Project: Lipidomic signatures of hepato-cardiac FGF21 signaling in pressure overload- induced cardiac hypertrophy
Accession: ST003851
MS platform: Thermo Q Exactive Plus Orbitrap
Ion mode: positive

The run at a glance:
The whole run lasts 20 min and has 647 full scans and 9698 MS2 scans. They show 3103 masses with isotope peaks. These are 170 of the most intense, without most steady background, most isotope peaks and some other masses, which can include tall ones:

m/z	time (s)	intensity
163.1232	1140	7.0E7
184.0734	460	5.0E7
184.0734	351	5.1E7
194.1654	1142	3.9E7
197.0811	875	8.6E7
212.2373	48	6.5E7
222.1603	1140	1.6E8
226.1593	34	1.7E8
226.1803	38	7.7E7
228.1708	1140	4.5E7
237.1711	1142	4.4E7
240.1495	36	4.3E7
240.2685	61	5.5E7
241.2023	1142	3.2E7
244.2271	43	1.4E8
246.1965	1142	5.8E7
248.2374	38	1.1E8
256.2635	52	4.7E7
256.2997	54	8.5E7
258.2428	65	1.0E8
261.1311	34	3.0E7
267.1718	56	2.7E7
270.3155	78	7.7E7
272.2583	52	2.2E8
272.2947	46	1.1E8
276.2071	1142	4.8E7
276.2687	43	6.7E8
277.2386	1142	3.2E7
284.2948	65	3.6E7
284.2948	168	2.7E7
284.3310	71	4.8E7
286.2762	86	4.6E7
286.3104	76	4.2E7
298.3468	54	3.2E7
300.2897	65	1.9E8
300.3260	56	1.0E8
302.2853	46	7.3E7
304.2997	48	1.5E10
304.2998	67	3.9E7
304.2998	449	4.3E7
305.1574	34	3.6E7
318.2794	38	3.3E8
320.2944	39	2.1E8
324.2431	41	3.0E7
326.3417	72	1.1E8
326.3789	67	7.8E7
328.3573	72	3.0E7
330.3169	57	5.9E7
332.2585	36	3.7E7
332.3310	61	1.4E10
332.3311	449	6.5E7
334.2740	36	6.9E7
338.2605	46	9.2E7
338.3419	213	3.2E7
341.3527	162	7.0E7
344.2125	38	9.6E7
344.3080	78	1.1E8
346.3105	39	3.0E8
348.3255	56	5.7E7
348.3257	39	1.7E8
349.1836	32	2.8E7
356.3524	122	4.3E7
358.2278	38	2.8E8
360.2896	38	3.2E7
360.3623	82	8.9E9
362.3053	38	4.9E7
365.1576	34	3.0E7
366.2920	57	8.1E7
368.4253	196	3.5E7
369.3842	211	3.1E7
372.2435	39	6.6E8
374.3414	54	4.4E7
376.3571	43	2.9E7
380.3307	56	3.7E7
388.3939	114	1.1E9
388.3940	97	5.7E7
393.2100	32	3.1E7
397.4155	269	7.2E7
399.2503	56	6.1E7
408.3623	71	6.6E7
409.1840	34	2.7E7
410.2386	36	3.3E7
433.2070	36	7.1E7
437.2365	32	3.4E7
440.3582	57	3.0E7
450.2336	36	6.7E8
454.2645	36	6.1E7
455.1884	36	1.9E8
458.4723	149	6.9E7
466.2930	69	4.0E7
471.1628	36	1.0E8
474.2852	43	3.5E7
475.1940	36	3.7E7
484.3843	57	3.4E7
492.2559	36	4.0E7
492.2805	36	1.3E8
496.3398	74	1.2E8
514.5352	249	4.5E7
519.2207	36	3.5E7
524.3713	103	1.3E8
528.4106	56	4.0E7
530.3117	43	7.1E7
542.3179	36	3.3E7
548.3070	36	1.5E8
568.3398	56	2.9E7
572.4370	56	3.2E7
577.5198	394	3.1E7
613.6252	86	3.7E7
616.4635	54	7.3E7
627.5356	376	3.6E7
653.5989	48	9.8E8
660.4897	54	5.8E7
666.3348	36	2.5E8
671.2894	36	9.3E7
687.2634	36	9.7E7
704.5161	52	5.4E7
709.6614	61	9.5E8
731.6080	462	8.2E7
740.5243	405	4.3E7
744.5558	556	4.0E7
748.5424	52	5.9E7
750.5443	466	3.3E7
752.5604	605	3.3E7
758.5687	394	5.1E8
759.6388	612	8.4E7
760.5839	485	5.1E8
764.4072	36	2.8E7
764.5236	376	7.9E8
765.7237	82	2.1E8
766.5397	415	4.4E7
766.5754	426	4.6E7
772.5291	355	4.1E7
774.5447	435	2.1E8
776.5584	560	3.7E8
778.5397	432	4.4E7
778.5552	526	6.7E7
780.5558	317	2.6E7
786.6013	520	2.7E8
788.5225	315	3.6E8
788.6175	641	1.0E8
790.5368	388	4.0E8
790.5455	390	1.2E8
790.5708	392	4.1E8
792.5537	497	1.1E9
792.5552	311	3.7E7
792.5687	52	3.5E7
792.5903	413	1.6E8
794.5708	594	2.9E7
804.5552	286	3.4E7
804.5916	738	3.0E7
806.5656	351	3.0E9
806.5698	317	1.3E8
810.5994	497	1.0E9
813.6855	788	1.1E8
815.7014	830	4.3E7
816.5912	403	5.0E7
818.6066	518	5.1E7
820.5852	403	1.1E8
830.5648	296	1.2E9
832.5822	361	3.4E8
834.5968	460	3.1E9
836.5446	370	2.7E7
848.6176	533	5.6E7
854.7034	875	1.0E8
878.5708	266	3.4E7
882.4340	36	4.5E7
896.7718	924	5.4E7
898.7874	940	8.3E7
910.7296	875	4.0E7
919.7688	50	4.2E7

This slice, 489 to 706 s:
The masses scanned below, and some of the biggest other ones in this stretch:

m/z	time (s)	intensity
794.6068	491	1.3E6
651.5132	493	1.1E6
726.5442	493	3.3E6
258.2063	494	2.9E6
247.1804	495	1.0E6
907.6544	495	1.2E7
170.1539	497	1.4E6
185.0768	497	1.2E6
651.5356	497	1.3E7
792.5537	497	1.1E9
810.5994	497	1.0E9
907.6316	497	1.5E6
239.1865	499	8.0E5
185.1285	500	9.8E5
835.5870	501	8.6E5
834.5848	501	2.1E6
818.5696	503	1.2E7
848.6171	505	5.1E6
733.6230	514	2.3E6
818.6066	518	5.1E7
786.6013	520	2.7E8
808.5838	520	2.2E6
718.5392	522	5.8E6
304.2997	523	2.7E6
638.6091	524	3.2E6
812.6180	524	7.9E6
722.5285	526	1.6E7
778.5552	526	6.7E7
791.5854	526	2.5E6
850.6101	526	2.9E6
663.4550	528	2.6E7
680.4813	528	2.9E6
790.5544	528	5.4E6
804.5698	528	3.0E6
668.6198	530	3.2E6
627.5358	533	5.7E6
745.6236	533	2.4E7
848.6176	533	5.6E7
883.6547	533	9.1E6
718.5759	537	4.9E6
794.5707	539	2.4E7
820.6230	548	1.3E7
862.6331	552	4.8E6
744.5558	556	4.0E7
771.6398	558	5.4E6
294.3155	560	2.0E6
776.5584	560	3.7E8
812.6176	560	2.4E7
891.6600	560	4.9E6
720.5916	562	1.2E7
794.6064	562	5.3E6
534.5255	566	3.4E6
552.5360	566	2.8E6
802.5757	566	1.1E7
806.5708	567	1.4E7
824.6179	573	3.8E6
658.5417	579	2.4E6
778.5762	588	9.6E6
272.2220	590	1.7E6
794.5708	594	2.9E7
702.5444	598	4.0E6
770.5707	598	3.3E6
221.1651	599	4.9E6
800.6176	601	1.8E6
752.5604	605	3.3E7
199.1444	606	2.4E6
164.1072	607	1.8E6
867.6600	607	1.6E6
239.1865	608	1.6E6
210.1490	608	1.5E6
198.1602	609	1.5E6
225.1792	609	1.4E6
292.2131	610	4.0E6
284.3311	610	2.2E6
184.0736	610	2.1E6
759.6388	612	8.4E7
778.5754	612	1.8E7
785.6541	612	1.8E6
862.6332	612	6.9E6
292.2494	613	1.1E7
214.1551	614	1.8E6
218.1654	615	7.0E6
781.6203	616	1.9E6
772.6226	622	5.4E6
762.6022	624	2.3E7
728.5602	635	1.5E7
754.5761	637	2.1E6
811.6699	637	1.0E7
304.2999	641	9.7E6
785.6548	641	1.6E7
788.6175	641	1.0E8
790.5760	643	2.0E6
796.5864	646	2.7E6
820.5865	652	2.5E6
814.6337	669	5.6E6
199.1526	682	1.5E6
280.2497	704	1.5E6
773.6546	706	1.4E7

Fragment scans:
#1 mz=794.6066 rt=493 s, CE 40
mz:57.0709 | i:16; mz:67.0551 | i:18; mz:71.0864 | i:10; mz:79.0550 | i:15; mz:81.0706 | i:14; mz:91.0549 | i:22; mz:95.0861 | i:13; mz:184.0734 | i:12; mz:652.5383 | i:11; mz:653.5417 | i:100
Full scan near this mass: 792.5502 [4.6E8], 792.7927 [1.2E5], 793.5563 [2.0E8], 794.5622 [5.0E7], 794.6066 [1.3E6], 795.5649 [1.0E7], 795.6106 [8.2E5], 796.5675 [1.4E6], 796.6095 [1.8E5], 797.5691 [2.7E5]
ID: Probably PC O-38:5, C46H84NO7P, as [M+H]+. A better scan would help confirm this. The spectrum may be mixed.
Annotated peaks:
  57.0709: C4H9+
  67.0551: C5H7+
  71.0864: C5H11+
  79.0550: C6H7+
  81.0706: C6H9+
  91.0549: C7H7+
  95.0861: C7H11+
  184.0734: C5H15NO4P+

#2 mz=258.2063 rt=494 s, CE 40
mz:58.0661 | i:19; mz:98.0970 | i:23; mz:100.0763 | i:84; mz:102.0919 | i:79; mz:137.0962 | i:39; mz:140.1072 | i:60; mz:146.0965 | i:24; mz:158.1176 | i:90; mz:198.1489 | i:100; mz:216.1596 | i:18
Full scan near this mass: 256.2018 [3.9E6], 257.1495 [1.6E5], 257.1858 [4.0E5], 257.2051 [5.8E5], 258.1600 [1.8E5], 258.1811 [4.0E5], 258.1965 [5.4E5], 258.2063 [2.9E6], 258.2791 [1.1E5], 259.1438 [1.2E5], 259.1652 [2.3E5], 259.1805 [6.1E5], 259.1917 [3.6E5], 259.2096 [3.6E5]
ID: Candidate ion formulas, none certain: C14H28NO3+, score 0.77. The first would be C14H27NO3 as [M+H]+. Assuming C14H28NO3+: assigned ions: 216.1596 C11H22NO3+, 198.1489 C11H20NO2+, 158.1176 C8H16NO2+, 140.1072 C8H14NO+, 137.0962 C9H13O+, 102.0919 C5H12NO+, 100.0763 C5H10NO+, 98.0970 C6H12N+, 58.0661 C3H8N+. Losses from the precursor: C3H6 to 216.1596.

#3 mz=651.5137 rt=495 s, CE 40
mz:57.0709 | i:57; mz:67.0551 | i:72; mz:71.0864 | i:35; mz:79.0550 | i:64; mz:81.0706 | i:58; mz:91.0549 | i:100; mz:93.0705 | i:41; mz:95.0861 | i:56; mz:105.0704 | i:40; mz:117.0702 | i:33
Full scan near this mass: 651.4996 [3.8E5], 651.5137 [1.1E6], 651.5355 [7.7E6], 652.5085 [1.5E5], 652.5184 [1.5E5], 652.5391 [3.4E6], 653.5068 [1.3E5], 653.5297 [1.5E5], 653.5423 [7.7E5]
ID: Candidate ion formulas, none certain: C46H67O2+, score 0.79. The first would be C46H66O2 as [M+H]+. Assuming C46H67O2+: fragments: 117.0702 C9H9+, 105.0704 C8H9+, 95.0861 C7H11+, 93.0705 C7H9+, 91.0549 C7H7+, 81.0706 C6H9+, 79.0550 C6H7+, 71.0864 C5H11+, 67.0551 C5H7+, 57.0709 C4H9+. The spectrum may be mixed.

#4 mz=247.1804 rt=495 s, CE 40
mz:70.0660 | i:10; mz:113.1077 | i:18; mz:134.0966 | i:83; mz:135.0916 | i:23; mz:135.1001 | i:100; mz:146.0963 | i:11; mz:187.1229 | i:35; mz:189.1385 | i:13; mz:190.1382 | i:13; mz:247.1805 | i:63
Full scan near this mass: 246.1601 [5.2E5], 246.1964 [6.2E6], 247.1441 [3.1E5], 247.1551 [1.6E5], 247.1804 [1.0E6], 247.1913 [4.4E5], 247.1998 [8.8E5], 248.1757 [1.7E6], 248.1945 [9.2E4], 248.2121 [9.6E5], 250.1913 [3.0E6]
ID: Ion formula probably C15H23N2O+. Another ion of the same compound would help confirm this. The spectrum may be mixed.

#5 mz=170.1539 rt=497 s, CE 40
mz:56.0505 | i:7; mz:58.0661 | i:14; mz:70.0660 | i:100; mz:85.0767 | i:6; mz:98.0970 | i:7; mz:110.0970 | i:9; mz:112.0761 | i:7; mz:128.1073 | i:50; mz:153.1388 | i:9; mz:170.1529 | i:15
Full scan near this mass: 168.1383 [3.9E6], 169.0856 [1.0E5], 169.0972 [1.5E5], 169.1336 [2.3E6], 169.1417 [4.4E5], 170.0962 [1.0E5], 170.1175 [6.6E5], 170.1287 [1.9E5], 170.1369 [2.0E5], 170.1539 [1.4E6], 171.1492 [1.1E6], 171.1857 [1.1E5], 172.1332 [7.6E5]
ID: C10H20NO+; most likely C10H19NO as [M+H]+. No structure assigned.
Annotated peaks:
  56.0505: C3H6N+
  58.0661: C3H8N+
  70.0660: C4H8N+
  98.0970: C6H12N+ loss of C4H8O
  110.0970: C7H12N+ loss of C3H8O
  112.0761: C6H10NO+ loss of C4H10
  128.1073: C7H14NO+ loss of C3H6
  170.1529: precursor

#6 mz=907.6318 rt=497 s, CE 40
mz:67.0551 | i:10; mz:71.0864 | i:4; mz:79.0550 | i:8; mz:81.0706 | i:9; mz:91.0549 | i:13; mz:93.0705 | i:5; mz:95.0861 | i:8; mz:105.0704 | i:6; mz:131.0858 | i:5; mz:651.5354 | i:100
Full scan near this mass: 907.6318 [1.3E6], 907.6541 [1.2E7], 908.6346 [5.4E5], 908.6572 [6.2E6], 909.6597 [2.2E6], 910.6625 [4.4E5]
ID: Fragments with one fitting formula: 105.0704 C8H9+, 95.0861 C7H11+, 93.0705 C7H9+, 91.0549 C7H7+, 81.0706 C6H9+, 79.0550 C6H7+, 67.0551 C5H7+. The spectrum may be mixed.

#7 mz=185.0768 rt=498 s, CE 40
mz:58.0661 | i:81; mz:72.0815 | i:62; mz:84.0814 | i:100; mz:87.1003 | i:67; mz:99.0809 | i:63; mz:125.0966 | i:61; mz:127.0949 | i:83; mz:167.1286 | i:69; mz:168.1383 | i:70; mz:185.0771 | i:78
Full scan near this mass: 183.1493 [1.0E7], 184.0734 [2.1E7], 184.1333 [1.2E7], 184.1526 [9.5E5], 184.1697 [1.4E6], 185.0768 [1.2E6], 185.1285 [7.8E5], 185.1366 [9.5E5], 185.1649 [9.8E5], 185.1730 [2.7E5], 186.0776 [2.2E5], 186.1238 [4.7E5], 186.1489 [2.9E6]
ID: Ion formula C5H15NO4P+; adduct and structure open. What was isolated is the M+1 isotope of that ion. The spectrum may be mixed.

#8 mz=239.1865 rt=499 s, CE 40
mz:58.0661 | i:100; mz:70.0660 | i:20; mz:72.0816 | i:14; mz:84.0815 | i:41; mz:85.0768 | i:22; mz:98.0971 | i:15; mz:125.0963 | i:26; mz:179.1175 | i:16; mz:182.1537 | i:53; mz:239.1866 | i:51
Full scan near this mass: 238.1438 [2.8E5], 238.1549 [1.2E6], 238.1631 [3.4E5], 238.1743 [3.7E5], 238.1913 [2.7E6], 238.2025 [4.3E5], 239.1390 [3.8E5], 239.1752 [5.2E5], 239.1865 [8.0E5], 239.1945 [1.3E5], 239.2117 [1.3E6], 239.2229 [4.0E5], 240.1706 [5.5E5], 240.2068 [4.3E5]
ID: Ion formula probably C12H23N4O+. Another ion of the same compound would help confirm this. The spectrum may be mixed.
Annotated peaks:
  58.0661: C3H8N+
  70.0660: C4H8N+
  72.0816: C4H10N+
  84.0815: C5H10N+
  85.0768: C4H9N2+
  98.0971: C6H12N+
  125.0963: C8H13O+
  239.1866: precursor

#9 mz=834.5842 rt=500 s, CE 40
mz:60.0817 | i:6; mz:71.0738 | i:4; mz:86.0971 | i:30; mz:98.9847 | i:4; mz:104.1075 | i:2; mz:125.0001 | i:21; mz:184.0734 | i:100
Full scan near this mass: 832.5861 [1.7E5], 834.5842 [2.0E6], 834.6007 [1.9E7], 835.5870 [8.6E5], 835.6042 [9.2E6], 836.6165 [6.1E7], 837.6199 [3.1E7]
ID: A weak lead: PC 36:2;O3, C44H84NO11P, [M+H]+. The spectrum may be mixed.
Annotated peaks:
  60.0817: C3H10N+
  86.0971: C5H12N+
  125.0001: C2H6O4P+
  184.0734: C5H15NO4P+

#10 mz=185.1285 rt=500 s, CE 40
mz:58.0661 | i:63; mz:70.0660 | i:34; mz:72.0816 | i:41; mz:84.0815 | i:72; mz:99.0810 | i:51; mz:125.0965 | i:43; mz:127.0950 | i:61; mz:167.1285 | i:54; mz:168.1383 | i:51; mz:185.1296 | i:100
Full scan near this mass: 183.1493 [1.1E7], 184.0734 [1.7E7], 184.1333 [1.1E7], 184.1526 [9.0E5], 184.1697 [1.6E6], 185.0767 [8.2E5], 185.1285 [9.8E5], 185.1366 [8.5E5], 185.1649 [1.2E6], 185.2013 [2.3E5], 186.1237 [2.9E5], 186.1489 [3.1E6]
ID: Ion formula C9H17N2O2+; adduct and structure open. Another ion of the same compound would help confirm this.
Annotated peaks:
  58.0661: C3H8N+
  70.0660: C4H8N+
  72.0816: C4H10N+
  84.0815: C5H10N+
  99.0810: C6H11O+ loss of C3H6N2O
  125.0965: C8H13O+ loss of CH4N2O
  185.1296: precursor

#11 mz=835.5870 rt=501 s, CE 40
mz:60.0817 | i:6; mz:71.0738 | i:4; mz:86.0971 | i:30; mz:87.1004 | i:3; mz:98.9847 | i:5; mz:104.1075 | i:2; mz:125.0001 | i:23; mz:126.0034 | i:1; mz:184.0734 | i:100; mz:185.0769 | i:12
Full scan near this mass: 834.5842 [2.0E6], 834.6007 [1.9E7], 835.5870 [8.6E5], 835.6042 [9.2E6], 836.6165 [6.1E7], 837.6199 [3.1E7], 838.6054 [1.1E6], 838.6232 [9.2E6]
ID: Ion formula probably C47H82N2O8P+. The spectrum may be mixed.

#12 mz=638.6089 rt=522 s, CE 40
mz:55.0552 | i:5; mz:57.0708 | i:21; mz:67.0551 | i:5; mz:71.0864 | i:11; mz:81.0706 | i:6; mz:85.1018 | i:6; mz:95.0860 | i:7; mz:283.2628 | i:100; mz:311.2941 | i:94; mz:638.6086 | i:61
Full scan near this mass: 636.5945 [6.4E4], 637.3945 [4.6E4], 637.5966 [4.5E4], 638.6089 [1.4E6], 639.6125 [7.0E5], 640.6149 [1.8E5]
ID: Ion formula C40H80NO4+; adduct and structure open.

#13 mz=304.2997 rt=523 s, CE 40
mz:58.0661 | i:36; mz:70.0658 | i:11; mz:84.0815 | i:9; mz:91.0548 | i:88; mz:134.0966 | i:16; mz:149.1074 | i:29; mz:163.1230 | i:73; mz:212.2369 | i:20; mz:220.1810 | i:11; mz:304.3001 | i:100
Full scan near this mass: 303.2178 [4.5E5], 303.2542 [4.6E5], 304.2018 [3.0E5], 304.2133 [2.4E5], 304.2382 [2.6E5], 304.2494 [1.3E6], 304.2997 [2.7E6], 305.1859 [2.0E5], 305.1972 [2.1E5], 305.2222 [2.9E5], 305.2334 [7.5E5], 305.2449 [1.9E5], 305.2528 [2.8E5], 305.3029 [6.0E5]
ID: [M]+ of C21H38N; a weak lead is Benzododecinium, CCCCCCCCCCCC[N+](C)(C)Cc1ccccc1 or something close to it. Likely class: Benzene and substituted derivatives.
Annotated peaks:
  58.0661: C3H8N+
  70.0658: C4H8N+
  84.0815: C5H10N+
  91.0548: C7H7+
  304.3001: precursor

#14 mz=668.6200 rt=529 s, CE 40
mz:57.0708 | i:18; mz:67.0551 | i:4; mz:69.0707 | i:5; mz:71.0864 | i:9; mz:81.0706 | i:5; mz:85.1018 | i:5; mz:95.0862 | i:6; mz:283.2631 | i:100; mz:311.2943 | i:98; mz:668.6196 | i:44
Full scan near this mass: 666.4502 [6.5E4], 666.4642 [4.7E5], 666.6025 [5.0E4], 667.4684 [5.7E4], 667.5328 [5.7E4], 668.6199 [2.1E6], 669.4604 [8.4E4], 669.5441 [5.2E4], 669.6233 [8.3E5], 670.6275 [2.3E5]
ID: Ion formula C41H82NO5+; adduct and structure open.

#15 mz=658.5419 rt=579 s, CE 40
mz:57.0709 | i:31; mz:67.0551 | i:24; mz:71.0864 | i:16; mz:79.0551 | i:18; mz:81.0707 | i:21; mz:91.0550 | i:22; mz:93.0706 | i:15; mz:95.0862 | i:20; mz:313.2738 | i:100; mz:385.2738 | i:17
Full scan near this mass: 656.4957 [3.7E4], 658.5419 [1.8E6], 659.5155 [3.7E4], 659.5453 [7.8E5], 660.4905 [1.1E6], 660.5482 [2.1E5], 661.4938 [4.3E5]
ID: diacylglycerol; DG 16:0_22:6; C41H68O5; [M+NH4]+.
Annotated peaks:
  57.0709: C4H9+
  67.0551: C5H7+
  71.0864: C5H11+
  79.0551: C6H7+
  81.0707: C6H9+
  91.0550: C7H7+
  93.0706: C7H9+
  95.0862: C7H11+
  313.2738: C19H37O3+
  385.2738: C25H37O3+

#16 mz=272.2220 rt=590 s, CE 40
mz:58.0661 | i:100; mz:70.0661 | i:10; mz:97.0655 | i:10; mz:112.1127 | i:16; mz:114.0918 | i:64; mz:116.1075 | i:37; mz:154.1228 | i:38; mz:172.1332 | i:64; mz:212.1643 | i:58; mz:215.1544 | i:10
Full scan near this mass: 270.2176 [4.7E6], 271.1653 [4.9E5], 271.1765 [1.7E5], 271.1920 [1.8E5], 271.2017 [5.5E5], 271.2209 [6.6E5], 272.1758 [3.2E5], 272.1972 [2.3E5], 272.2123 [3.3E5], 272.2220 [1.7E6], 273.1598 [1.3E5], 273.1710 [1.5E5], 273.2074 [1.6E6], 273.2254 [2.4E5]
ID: Ion formula probably C15H30NO3+. The call may need more than this one scan.
Annotated peaks:
  58.0661: C3H8N+
  70.0661: C4H8N+
  97.0655: C6H9O+
  112.1127: C7H14N+
  114.0918: C6H12NO+
  116.1075: C6H14NO+
  154.1228: C9H16NO+
  172.1332: C9H18NO2+

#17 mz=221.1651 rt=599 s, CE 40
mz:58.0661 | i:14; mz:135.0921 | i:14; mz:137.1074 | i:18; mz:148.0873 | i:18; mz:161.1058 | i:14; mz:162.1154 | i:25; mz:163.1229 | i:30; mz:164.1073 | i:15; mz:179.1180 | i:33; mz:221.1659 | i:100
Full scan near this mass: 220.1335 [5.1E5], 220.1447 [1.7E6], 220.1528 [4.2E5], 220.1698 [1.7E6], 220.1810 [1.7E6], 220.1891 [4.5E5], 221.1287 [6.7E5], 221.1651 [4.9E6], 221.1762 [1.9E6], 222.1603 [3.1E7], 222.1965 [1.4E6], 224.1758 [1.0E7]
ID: Ion formula C13H21N2O+; adduct and structure open. Another ion of the same compound would help confirm this.
Annotated peaks:
  58.0661: C3H8N+
  137.1074: C8H13N2+ loss of C5H8O
  162.1154: C10H14N2+•
  163.1229: C10H15N2+ loss of C3H6O
  164.1073: C10H14NO+ loss of C3H7N
  179.1180: C10H15N2O+ loss of C3H6
  221.1659: precursor

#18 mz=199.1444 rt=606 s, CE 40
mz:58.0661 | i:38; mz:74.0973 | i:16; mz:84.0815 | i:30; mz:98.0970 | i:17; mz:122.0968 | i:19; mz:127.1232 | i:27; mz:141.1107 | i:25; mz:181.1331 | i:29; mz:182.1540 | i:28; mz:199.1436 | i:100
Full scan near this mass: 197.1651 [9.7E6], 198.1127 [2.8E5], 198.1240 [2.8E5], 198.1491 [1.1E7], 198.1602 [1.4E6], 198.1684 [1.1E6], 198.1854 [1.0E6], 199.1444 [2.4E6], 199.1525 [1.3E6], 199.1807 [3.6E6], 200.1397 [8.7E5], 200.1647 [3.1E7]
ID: Fragments with one fitting formula: 127.1232 C7H15N2+, 98.0970 C6H12N+, 84.0815 C5H10N+, 74.0973 C4H12N+, 58.0661 C3H8N+. Often a marker: 84.0815 (lysine or pipecolate immonium); isomers are possible. The spectrum may be mixed.

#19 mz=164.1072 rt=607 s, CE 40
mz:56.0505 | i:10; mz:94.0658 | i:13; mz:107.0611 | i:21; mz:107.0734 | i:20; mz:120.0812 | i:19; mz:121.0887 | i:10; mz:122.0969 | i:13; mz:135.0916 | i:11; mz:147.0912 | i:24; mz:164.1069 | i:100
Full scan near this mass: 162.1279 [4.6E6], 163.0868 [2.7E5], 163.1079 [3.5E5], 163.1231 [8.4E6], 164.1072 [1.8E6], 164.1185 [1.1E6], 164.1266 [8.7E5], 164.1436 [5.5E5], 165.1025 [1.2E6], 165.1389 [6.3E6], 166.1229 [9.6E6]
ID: Ion formula C10H14NO+; adduct and structure open. The spectrum may be mixed.
Annotated peaks:
  56.0505: C3H6N+
  94.0658: C6H8N+ loss of C4H6O
  107.0734: C7H9N+•
  120.0812: C8H10N+ loss of C2H4O
  121.0887: C8H11N+•
  164.1069: precursor

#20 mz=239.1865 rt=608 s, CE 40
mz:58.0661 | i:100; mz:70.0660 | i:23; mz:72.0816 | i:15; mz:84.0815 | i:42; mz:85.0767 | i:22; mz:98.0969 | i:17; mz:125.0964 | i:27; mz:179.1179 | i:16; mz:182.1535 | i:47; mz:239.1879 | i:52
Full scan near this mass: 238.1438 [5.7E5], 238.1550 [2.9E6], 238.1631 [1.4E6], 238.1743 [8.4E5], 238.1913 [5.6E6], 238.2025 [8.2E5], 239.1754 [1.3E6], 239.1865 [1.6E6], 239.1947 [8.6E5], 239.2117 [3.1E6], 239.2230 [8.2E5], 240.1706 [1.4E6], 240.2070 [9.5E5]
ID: Ion formula probably C12H23N4O+. Another ion of the same compound would help confirm this. The spectrum may be mixed.
Annotated peaks:
  58.0661: C3H8N+
  70.0660: C4H8N+
  72.0816: C4H10N+
  84.0815: C5H10N+
  85.0767: C4H9N2+
  98.0969: C6H12N+
  125.0964: C8H13O+
  179.1179: C10H15N2O+ loss of C2H8N2
  239.1879: precursor

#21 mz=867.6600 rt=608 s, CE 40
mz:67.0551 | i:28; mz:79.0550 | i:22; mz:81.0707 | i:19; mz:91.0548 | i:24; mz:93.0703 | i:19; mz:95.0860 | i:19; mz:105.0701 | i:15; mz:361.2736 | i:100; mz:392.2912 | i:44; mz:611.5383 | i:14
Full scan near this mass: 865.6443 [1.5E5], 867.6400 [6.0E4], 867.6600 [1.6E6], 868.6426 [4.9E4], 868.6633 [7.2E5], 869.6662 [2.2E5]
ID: Ion formula probably C49H92N2O8P+.
Annotated peaks:
  67.0551: C5H7+
  79.0550: C6H7+
  81.0707: C6H9+
  91.0548: C7H7+
  93.0703: C7H9+
  95.0860: C7H11+
  105.0701: C8H9+
  361.2736: C18H37N2O5+
  611.5383: C36H71N2O5+
Chance of each structure for C49H88NO8P [M+NH4]+:
  CCCCCC=CCC=CCC=CCC=CCCCC(=O)OC(COC=CCCCCCCCCCCCCCCCC)COP(=O)(O)OCCNC(=O)CCCCC, p=0.15
  CCC=CCC=CCC=CCC=CCCCCCCC(=O)OC(COC=CCCCCCCCCCCCCCC)COP(=O)(O)OCCNC(=O)CCCCCCC, p=0.04
  CCCCCC=CCC=CCC=CCC=CCCCC(=O)OC(COC=CCCCCCCCCCCCC)COP(=O)(O)OCCNC(=O)CCCCCCCCC, p=0.04
  something else, p=0.77

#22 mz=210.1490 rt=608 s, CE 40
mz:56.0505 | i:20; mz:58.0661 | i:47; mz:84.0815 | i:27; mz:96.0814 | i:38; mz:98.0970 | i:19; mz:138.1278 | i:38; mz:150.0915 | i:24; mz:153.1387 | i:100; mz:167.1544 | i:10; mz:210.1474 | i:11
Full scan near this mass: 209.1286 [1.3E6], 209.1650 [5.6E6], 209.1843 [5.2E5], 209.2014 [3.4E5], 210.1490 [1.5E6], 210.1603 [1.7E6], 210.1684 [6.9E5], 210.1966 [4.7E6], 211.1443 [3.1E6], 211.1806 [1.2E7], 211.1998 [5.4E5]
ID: Ion formula probably C12H20NO2+. The call may need more than this one scan. The spectrum may be mixed.
Annotated peaks:
  56.0505: C3H6N+
  58.0661: C3H8N+
  84.0815: C5H10N+
  96.0814: C6H10N+
  98.0970: C6H12N+
  138.1278: C9H16N+ loss of C3H4O2
  150.0915: C9H12NO+ loss of C3H8O

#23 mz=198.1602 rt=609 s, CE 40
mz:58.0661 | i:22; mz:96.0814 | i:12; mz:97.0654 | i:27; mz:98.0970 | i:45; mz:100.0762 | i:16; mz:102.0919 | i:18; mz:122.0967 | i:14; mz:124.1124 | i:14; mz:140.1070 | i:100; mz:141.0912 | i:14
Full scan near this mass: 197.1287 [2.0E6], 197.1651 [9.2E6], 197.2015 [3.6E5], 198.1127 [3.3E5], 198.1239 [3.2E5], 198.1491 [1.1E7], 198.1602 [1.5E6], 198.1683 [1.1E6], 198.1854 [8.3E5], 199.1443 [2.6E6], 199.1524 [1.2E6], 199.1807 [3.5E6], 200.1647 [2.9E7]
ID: Ion formula probably C10H20N3O+. The spectrum may be mixed.
Annotated peaks:
  58.0661: C3H8N+
  96.0814: C6H10N+
  97.0654: C6H9O+
  98.0970: C6H12N+
  100.0762: C5H10NO+ loss of C5H10N2
  102.0919: C5H12NO+ loss of C5H8N2
  124.1124: C8H14N+ loss of C2H6N2O
  140.1070: C8H14NO+ loss of C2H6N2

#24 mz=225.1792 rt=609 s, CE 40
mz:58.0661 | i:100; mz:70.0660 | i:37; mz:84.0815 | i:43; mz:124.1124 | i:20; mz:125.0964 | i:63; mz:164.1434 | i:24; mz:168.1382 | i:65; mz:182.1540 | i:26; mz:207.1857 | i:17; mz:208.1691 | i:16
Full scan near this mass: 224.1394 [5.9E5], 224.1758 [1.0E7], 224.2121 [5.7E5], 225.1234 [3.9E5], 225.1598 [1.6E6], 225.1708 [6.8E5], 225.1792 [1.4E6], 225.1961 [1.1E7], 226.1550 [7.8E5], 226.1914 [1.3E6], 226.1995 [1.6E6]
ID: Unknown. The spectrum may be mixed.

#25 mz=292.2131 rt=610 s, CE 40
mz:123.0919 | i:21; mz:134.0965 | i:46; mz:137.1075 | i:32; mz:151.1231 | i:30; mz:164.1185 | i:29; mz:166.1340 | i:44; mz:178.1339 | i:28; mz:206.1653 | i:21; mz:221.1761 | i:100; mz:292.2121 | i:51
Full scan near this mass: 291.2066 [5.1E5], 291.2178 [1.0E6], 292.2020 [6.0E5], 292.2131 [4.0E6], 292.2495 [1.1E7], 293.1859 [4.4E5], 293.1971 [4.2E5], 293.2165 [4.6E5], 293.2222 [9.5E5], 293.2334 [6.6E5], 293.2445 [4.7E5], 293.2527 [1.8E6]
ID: Candidate ion formulas, none certain: C15H26N5O+, score 0.32. Fragments with one fitting formula: 166.1340 C9H16N3+, 164.1185 C9H14N3+, 151.1231 C9H15N2+, 137.1075 C8H13N2+, 123.0919 C7H11N2+. The spectrum may be mixed.

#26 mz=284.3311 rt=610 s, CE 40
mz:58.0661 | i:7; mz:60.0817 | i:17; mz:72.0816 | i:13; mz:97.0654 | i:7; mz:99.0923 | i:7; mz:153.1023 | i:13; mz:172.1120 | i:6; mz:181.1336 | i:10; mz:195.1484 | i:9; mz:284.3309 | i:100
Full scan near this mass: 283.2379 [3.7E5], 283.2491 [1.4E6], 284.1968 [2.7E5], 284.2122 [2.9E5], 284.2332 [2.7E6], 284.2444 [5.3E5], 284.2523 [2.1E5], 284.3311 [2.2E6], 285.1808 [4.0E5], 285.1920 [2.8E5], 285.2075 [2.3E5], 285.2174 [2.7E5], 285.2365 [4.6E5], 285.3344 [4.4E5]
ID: Ion formula probably C19H42N+. The call may need more than this one scan. The spectrum may be mixed.

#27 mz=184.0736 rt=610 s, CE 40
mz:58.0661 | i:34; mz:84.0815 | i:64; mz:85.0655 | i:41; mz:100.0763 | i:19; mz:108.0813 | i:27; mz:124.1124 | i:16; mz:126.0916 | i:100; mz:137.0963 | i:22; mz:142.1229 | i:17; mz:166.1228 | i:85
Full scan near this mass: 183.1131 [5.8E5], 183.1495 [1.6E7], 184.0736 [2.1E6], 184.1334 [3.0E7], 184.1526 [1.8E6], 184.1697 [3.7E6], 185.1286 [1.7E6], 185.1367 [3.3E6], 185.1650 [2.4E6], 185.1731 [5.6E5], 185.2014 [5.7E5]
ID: Ion formula C5H15NO4P+; adduct and structure open. A better scan would help confirm this. The spectrum may be mixed.

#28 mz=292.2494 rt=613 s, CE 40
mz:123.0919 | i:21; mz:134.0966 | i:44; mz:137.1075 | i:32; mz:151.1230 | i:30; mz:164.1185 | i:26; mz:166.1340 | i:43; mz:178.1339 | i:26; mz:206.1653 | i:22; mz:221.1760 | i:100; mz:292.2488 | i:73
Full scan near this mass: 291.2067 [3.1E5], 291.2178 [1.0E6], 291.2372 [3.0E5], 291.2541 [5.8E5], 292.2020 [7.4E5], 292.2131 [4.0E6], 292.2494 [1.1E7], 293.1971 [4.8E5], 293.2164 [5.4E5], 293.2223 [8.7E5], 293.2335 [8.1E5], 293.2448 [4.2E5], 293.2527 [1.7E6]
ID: Fragments with one fitting formula: 166.1340 C9H16N3+, 164.1185 C9H14N3+, 151.1230 C9H15N2+, 137.1075 C8H13N2+, 123.0919 C7H11N2+.

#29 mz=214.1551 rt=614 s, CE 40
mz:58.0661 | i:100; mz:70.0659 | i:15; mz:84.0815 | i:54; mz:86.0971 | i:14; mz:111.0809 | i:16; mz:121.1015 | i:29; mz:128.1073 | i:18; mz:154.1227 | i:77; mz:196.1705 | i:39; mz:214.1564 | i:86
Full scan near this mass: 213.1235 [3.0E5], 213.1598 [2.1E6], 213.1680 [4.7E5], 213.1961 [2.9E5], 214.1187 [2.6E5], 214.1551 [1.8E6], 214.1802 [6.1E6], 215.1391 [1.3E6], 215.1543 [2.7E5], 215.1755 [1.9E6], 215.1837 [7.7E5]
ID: Ion formula probably C10H20N3O2+. The spectrum may be mixed.
Annotated peaks:
  58.0661: C3H8N+
  70.0659: C4H8N+
  84.0815: C5H10N+
  86.0971: C5H12N+
  111.0809: C7H11O+
  121.1015: C9H13+ loss of CH7N3O2
  128.1073: C7H14NO+ loss of C3H6N2O
  154.1227: C9H16NO+ loss of CH4N2O
  214.1564: precursor

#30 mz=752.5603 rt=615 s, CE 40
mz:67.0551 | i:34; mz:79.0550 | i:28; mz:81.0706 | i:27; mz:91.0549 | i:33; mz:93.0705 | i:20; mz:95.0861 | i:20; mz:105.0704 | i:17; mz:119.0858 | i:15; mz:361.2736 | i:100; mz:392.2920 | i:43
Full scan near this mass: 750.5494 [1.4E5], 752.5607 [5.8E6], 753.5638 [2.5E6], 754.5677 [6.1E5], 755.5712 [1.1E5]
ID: Ion formula C43H79NO7P+; adduct and structure open. Likely class: Glycerophospholipids.
Annotated peaks:
  67.0551: C5H7+
  79.0550: C6H7+
  81.0706: C6H9+
  91.0549: C7H7+
  93.0705: C7H9+
  95.0861: C7H11+
  105.0704: C8H9+
  119.0858: C9H11+

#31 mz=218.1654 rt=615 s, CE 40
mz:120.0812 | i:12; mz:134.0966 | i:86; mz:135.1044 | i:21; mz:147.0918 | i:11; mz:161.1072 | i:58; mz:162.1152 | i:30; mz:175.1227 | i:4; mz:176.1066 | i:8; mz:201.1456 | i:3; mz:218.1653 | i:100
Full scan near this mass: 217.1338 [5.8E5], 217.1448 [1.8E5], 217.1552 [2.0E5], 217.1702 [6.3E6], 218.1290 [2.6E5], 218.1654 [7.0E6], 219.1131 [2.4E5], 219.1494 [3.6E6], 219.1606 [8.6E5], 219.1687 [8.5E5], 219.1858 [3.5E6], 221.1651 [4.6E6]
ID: Ion formula probably C13H20N3+.
Annotated peaks:
  120.0812: C8H10N+ loss of C5H10N2
  147.0918: C9H11N2+ loss of C4H9N
  162.1152: C10H14N2+•
  218.1653: precursor

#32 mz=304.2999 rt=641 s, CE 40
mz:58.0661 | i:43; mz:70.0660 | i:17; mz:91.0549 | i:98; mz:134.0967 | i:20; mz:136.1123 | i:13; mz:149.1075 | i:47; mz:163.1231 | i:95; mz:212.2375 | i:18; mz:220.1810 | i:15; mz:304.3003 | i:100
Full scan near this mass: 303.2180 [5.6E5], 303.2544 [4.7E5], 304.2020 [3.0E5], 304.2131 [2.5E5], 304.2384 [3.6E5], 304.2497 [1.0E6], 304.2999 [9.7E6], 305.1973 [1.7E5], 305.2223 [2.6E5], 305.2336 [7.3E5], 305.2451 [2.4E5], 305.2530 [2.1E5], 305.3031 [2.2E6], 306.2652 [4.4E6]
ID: [M]+ of C21H38N; a weak lead is Benzododecinium, CCCCCCCCCCCC[N+](C)(C)Cc1ccccc1 or something close to it. Likely class: Benzene and substituted derivatives.
Annotated peaks:
  58.0661: C3H8N+
  70.0660: C4H8N+
  91.0549: C7H7+
  136.1123: C9H14N+
  212.2375: C14H30N+ loss of C7H8
  304.3003: precursor

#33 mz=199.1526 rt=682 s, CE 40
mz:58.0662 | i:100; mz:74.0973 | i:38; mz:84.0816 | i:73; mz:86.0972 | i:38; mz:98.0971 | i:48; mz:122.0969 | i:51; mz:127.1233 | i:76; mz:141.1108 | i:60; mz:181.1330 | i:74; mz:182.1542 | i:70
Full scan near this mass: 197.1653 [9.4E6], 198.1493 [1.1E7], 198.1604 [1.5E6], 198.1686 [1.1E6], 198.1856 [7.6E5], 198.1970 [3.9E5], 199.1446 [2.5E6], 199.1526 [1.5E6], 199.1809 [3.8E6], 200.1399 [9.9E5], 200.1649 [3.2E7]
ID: Ion formula C11H20NO2+; adduct and structure open. What was isolated is the M+1 isotope of that ion. The spectrum may be mixed.

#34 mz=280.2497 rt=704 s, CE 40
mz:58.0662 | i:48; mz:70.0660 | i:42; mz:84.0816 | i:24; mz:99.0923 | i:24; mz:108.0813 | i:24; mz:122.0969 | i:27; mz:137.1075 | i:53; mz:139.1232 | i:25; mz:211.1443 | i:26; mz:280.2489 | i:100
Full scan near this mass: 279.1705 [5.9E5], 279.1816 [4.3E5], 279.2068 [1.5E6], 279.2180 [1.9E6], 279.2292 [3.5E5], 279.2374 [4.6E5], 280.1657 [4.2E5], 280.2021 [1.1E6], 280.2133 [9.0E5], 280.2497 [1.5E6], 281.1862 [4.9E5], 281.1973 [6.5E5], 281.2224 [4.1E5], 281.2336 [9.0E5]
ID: Candidate ion formulas, none certain: C15H30N5+, score 0.34. Fragments with one fitting formula: 139.1232 C8H15N2+, 137.1075 C8H13N2+, 99.0923 C5H11N2+, 70.0660 C4H8N+, 58.0662 C3H8N+. Often a marker: 70.0660 (proline immonium); isomers are possible. The spectrum may be mixed.

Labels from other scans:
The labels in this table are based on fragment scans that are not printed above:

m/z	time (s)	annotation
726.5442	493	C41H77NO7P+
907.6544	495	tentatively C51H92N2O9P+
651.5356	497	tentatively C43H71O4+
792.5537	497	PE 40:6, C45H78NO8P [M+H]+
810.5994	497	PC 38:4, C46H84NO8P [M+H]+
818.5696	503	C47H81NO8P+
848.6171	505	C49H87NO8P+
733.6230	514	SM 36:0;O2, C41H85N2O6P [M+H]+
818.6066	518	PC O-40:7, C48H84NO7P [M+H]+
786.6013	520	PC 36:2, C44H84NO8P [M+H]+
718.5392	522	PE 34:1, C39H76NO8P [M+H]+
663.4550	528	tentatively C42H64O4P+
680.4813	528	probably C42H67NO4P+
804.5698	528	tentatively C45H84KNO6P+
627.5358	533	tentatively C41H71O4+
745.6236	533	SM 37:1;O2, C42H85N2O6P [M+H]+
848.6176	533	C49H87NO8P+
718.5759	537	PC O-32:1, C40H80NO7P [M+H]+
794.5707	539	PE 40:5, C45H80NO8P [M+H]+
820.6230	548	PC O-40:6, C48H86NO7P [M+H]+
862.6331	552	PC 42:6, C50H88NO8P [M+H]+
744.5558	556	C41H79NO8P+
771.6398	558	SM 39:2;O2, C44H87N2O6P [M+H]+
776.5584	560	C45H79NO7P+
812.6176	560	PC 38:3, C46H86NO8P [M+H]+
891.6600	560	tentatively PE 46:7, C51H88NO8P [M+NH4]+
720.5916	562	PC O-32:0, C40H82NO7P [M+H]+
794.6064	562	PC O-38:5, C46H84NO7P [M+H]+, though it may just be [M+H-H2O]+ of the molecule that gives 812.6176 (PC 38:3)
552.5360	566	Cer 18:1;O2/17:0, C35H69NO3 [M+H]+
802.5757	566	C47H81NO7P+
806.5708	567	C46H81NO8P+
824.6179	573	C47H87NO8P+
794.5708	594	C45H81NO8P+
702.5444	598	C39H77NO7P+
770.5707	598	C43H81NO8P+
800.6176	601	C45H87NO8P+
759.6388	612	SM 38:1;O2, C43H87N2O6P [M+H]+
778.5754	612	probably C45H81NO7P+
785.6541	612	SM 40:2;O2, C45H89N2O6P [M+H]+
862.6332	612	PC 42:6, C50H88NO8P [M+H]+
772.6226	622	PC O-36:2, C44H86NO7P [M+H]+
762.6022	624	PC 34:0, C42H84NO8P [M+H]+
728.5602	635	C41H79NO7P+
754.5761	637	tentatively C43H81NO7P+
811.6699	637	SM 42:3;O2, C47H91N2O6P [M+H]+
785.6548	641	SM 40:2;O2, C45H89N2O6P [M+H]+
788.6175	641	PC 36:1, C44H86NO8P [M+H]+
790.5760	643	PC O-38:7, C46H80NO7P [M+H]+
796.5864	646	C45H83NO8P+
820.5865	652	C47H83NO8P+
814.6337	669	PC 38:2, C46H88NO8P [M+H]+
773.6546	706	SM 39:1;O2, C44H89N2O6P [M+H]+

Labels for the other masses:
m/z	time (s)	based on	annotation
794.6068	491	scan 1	likely PC O-38:5, C46H84NO7P [M+H]+ (the spectrum may be mixed)
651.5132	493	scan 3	unassigned
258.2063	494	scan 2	unassigned
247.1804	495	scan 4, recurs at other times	tentatively C15H23N2O+ (the spectrum may be mixed) (perhaps background, or a peak's tail)
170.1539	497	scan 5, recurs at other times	probably C10H19NO [M+H]+ (perhaps background, or a peak's tail)
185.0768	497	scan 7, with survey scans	probably an isotope peak of 184.0735
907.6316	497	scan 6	unassigned
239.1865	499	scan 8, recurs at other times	tentatively C12H23N4O+ (the spectrum may be mixed) (perhaps background, or a peak's tail)
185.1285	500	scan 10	probably C9H17N2O2+
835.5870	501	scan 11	perhaps an isotope peak of C47H82N2O8P+
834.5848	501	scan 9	tentatively PC 36:2;O3, C44H84NO11P [M+H]+ (the spectrum may be mixed)
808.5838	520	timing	probably [M+Na]+ of the molecule that gives 786.6013 (PC 36:2)
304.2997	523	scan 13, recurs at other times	tentatively Benzododecinium or an isomer, C21H38N [M]+, usually a lab contaminant (perhaps background, or a peak's tail)
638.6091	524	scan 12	probably C40H80NO4+
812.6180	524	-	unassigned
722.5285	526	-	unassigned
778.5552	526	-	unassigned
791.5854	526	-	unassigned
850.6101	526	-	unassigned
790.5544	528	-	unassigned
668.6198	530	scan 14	probably C41H82NO5+
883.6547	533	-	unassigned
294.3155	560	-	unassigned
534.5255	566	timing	probably [M+H-H2O]+ of the molecule that gives 552.5360 (Cer 18:1;O2/17:0)
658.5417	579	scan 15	DG 16:0_22:6, C41H68O5 [M+NH4]+
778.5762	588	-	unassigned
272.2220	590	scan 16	tentatively C15H30NO3+
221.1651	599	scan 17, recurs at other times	probably C13H21N2O+ (perhaps background, or a peak's tail)
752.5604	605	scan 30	C43H79NO7P+
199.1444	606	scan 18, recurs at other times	unassigned (perhaps background, or a peak's tail)
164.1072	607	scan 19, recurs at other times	C10H14NO+ (the spectrum may be mixed) (perhaps background, or a peak's tail)
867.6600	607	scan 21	tentatively C49H92N2O8P+
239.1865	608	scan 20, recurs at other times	tentatively C12H23N4O+ (the spectrum may be mixed) (perhaps background, or a peak's tail)
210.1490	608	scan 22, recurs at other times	tentatively C12H20NO2+ (the spectrum may be mixed) (perhaps background, or a peak's tail)
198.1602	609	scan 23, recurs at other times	tentatively C10H20N3O+ (the spectrum may be mixed) (perhaps background, or a peak's tail)
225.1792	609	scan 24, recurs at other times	unassigned (perhaps background, or a peak's tail)
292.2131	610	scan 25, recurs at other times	unassigned (perhaps background, or a peak's tail)
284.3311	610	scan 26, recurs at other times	tentatively C19H42N+ (the spectrum may be mixed) (perhaps background, or a peak's tail)
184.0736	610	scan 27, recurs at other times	probably C5H15NO4P+ (the spectrum may be mixed) (perhaps background, or a peak's tail)
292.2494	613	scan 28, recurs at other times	unassigned (perhaps background, or a peak's tail)
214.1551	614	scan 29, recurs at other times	tentatively C10H20N3O2+ (the spectrum may be mixed) (perhaps background, or a peak's tail)
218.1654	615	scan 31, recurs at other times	tentatively C13H20N3+ (perhaps background, or a peak's tail)
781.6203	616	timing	probably [M+Na]+ of the molecule that gives 759.6388 (SM 38:1;O2)
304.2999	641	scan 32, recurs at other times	tentatively Benzododecinium or an isomer, C21H38N [M]+, usually a lab contaminant (perhaps background, or a peak's tail)
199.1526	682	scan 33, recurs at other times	perhaps an isotope peak of C11H20NO2+ (perhaps background, or a peak's tail)
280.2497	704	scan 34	unassigned

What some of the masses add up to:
- At 520 s, 2 masses probably come from one molecule, PC 36:2 (C44H84NO8P): 786.6013 [M+H]+ and 808.5838 [M+Na]+.
- At 566 s, 2 masses probably come from one molecule, Cer 18:1;O2/17:0 (C35H69NO3): 552.5360 [M+H]+ and 534.5255 [M+H-H2O]+.
- At 612 s, 2 masses probably come from one molecule, SM 38:1;O2 (C43H87N2O6P): 759.6388 [M+H]+ and 781.6203 [M+Na]+.